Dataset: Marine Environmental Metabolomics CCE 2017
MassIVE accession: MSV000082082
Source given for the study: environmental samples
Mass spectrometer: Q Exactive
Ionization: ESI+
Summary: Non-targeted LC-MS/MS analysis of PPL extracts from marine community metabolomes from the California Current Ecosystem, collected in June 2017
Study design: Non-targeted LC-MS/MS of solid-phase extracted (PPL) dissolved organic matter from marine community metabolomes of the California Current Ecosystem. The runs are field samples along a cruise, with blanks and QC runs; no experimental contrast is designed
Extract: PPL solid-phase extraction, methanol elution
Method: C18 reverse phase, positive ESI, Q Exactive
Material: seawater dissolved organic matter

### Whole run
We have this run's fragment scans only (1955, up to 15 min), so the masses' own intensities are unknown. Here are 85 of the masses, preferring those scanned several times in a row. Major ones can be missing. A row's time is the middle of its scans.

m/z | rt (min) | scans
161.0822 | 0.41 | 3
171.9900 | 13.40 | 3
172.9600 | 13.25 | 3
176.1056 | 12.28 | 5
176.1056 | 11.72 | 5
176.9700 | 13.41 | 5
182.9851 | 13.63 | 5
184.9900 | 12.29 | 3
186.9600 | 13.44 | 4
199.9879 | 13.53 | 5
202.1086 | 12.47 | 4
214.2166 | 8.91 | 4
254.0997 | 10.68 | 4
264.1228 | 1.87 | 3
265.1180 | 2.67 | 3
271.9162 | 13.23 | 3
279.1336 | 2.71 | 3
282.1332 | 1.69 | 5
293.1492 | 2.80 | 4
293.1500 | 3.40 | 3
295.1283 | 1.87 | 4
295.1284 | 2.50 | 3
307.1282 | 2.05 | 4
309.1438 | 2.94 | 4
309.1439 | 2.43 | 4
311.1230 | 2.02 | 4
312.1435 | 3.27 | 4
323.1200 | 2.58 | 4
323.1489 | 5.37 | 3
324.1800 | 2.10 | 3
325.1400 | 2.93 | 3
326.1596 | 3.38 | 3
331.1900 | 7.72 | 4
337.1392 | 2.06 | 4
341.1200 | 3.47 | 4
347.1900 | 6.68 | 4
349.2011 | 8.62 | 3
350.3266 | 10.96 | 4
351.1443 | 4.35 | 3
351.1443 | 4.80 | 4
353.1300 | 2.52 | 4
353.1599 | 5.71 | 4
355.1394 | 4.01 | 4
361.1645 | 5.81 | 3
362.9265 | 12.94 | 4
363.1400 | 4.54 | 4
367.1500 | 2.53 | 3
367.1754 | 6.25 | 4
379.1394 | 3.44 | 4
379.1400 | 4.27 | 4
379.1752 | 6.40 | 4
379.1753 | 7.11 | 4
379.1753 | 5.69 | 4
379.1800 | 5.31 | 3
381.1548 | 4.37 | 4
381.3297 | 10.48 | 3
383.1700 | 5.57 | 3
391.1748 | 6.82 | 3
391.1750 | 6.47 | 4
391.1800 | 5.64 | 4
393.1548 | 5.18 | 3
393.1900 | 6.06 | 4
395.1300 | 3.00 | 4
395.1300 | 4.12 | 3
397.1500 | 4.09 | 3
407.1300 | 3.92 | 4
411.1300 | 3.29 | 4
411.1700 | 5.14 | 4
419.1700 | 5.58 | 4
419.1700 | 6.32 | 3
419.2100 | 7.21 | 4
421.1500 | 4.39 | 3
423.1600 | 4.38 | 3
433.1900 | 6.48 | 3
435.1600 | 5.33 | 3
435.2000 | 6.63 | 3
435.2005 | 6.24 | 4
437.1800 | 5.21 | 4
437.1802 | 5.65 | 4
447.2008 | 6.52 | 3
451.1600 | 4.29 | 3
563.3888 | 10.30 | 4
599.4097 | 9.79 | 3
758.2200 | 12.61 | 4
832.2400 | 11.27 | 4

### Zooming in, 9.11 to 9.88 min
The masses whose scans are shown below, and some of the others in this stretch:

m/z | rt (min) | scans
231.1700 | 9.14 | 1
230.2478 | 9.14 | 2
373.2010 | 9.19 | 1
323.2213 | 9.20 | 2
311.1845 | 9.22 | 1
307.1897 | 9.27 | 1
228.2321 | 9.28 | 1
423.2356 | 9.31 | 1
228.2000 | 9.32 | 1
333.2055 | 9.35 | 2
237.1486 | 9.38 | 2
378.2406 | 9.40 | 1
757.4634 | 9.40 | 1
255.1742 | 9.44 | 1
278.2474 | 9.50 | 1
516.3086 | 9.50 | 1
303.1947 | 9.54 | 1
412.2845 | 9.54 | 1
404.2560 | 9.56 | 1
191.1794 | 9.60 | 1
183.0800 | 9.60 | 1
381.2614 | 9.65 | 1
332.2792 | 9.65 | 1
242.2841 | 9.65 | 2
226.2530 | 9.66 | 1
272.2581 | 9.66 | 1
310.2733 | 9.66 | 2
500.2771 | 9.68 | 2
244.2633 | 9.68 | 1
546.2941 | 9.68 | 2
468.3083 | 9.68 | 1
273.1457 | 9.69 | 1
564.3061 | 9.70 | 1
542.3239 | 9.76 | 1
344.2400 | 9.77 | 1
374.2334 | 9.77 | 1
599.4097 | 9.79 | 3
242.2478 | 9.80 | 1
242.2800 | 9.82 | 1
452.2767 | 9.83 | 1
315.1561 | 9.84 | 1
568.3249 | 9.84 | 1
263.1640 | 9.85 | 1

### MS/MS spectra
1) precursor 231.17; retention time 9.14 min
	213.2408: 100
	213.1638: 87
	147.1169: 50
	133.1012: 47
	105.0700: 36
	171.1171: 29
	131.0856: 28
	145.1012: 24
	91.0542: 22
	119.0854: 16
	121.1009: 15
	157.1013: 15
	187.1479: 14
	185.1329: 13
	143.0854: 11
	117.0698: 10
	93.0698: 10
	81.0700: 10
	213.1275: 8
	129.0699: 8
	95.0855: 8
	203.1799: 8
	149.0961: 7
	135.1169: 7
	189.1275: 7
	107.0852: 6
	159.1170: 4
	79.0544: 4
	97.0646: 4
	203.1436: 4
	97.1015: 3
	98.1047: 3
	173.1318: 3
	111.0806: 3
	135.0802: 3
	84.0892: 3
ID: By mass alone: 121.1009 C9H13+, 107.0852 C8H11+, 95.0855 C7H11+, 93.0698 C7H9+, 81.0700 C6H9+. Formula: undetermined. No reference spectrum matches.

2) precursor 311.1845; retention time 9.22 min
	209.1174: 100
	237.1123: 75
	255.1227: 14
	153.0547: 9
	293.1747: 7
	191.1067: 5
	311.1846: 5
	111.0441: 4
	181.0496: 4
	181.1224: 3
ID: Assigned product ions: 191.1067 C12H15O2+, 181.1224 C11H17O2+, 111.0441 C6H7O2+. Level 2: pranolium | C18H26NO2 | [M+Na]+ | CC(C)[N+](C)(C)CC(O)COc1cccc2ccccc12. (Benzenoids > Naphthalenes)

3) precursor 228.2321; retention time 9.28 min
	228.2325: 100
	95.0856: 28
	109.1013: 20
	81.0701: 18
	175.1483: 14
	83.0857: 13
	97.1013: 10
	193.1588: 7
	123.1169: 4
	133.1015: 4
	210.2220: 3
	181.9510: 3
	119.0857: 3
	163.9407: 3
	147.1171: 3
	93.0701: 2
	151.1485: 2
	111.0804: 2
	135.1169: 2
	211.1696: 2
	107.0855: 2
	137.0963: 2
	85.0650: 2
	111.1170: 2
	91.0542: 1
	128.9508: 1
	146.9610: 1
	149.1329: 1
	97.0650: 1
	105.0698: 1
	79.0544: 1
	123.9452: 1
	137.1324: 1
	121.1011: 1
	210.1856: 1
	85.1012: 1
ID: By mass alone: 111.1170 C8H15+, 97.1013 C7H13+, 85.0650 C5H9O+, 83.0857 C6H11+. Formula: undetermined. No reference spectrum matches.

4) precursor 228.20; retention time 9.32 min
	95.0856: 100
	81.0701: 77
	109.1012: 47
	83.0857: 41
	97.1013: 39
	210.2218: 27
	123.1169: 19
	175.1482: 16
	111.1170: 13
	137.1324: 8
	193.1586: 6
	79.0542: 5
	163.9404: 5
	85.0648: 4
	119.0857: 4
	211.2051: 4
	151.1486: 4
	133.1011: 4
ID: Formula: undetermined. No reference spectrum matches.

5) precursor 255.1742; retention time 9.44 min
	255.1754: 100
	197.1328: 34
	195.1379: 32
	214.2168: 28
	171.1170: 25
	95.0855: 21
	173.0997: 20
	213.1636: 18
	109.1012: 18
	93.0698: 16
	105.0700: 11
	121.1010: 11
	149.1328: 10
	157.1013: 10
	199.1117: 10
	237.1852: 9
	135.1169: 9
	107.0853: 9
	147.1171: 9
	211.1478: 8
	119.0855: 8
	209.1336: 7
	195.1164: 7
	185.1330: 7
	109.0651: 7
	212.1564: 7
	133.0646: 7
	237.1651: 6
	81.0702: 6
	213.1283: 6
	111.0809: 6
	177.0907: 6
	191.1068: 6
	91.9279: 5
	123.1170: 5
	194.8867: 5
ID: By mass alone: 171.1170 C13H15+, 109.1012 C8H13+, 105.0700 C8H9+, 95.0855 C7H11+, 93.0698 C7H9+. Formula: undetermined. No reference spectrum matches.

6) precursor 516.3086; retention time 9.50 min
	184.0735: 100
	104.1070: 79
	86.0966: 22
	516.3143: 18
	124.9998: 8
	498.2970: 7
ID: Fragment formulas: 498.2970 C26H45NO6P+, 184.0735 C5H15NO4P+, 124.9998 C2H6O4P+, 104.1070 C5H14NO+, 86.0966 C5H12N+. LPC 18:4, C26H46NO7P, [M+H]+; lysophosphatidylcholine by its class-specific fragments.

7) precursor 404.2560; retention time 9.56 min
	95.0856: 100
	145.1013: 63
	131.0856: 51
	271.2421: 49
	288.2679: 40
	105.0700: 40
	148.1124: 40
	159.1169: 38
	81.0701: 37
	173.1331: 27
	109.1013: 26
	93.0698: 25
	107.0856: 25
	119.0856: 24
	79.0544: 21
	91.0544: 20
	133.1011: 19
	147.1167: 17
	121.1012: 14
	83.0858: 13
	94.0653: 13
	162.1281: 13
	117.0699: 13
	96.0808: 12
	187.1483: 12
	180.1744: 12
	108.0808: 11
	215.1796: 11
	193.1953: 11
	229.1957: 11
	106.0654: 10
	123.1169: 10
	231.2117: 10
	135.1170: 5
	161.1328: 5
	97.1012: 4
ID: By mass alone: 159.1169 C12H15+, 148.1124 C10H14N+, 131.0856 C10H11+, 105.0700 C8H9+, 95.0856 C7H11+. Formula: undetermined. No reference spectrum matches.

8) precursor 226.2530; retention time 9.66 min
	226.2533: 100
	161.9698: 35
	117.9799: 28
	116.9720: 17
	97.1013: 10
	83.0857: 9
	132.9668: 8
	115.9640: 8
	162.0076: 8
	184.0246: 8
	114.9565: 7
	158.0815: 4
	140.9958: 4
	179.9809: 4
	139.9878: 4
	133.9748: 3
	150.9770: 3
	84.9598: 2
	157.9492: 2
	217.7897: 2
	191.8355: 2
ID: By mass alone: 97.1013 C7H13+, 83.0857 C6H11+. Formula: undetermined. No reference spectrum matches.

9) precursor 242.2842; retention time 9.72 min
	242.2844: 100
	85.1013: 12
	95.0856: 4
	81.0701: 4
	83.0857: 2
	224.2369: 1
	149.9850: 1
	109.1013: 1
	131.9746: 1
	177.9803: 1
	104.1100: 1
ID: By mass alone: 85.1013 C6H13+. Formula: undetermined. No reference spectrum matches.

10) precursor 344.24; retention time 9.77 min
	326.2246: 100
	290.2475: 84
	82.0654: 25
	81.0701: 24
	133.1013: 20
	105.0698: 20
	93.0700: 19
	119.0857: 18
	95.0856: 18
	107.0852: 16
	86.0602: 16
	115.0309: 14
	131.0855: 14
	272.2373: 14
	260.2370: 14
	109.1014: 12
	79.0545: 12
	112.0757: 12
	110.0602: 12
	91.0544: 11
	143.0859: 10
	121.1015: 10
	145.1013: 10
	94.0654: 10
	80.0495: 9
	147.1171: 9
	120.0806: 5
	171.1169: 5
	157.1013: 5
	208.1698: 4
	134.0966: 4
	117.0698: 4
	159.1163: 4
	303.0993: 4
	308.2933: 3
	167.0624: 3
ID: By mass alone: 133.1013 C10H13+, 105.0698 C8H9+, 93.0700 C7H9+, 82.0654 C5H8N+, 81.0701 C6H9+. Formula: undetermined. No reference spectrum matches.

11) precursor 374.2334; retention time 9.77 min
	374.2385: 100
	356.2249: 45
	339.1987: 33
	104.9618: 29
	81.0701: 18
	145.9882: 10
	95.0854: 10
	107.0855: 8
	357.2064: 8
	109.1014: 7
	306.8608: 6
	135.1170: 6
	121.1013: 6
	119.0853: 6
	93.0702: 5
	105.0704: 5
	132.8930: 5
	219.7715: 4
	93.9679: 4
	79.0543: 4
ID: By mass alone: 135.1170 C10H15+, 109.1014 C8H13+, 107.0855 C8H11+, 95.0854 C7H11+, 81.0701 C6H9+. Formula: undetermined. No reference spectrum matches.

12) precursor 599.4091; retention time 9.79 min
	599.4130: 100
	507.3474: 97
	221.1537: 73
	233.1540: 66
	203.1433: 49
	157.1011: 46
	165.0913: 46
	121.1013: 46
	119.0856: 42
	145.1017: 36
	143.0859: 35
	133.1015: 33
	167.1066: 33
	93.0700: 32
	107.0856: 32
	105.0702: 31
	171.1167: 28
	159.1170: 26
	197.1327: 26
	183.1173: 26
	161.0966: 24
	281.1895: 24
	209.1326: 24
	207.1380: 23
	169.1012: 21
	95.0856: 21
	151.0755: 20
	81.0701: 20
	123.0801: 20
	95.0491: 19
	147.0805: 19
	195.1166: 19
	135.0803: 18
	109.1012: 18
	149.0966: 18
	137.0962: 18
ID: By mass alone: 143.0859 C11H11+, 133.1015 C10H13+, 121.1013 C9H13+, 119.0856 C9H11+, 93.0700 C7H9+. Formula: undetermined. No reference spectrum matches.

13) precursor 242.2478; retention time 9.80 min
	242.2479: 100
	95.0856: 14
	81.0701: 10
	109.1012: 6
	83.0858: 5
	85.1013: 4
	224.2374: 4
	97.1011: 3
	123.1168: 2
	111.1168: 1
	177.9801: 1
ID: Assigned product ions: 95.0856 C7H11+, 81.0701 C6H9+. [M+H]+ of C15H31NO; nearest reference CCCCCCCCCCCCCC(=O)CN, or a close isomer. Chain, branch and double-bond positions are not determined.

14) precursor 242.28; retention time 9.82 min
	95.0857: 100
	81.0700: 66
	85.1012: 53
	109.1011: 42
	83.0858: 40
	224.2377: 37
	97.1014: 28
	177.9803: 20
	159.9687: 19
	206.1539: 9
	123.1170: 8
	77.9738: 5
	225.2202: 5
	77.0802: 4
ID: Formula: undetermined. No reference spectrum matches.

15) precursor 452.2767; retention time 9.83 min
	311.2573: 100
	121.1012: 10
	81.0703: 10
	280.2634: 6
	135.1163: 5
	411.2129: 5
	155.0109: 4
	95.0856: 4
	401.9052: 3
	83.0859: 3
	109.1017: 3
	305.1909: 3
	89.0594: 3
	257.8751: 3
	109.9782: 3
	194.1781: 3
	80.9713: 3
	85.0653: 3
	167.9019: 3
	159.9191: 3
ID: Fragment formulas: 311.2573 C19H35O3+, 121.1012 C9H13+. Lipid: LPE 16:1 (C21H42NO7P, [M+H]+).

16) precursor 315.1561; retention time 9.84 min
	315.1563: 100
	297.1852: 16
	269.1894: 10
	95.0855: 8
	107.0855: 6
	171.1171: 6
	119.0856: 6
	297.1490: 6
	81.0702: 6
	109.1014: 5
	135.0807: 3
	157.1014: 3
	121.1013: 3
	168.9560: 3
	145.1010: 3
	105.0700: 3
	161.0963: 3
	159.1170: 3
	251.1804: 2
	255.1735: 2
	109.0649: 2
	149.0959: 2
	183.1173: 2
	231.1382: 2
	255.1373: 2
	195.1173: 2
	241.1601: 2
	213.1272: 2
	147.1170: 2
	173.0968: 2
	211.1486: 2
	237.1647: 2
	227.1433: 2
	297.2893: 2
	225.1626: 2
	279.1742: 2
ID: By mass alone: 171.1171 C13H15+, 119.0856 C9H11+, 107.0855 C8H11+, 95.0855 C7H11+, 81.0702 C6H9+. Formula: undetermined. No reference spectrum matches.

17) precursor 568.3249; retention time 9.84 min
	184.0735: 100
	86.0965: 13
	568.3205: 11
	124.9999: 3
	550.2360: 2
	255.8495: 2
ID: By mass alone: 86.0965 C5H12N+. Formula: undetermined. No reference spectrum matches.

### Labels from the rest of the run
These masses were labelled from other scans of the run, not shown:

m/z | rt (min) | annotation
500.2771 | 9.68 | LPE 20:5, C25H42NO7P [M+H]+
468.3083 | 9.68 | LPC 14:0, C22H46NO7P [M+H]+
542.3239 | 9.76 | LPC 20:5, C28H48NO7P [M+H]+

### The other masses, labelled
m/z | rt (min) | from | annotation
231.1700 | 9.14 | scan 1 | unassigned
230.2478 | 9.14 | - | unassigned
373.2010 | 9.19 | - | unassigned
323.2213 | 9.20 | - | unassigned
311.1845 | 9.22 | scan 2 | putatively pranolium, C18H26NO2 [M+Na]+
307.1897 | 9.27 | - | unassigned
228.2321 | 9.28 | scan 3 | unassigned
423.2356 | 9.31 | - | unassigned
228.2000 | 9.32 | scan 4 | unassigned
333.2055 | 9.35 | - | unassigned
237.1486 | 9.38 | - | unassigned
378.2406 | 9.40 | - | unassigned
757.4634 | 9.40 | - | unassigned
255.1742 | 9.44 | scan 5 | unassigned
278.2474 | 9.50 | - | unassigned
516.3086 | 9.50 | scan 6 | LPC 18:4, C26H46NO7P [M+H]+
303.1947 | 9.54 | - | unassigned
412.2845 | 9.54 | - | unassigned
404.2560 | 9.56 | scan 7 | unassigned
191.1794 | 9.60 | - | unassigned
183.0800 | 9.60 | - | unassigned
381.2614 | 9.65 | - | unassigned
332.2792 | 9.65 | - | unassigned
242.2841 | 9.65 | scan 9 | unassigned
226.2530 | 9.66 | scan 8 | unassigned
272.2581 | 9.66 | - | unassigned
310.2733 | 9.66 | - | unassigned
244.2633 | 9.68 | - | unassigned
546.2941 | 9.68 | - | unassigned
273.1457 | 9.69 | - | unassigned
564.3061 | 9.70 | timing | probably [M+Na]+ of the molecule that gives 542.3239 (LPC 20:5)
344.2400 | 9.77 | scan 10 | unassigned
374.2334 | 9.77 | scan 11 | unassigned
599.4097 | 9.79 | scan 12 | unassigned
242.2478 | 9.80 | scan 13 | tentatively CCCCCCCCCCCCCC(=O)CN or an isomer, C15H31NO [M+H]+
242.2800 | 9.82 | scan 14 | unassigned
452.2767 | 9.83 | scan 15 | LPE 16:1, C21H42NO7P [M+H]+
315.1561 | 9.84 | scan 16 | unassigned
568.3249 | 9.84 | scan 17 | unassigned
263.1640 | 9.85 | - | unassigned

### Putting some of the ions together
- At 9.76 min, 2 masses probably come from one molecule, LPC 20:5 (C28H48NO7P): 542.3239 [M+H]+ and 564.3061 [M+Na]+.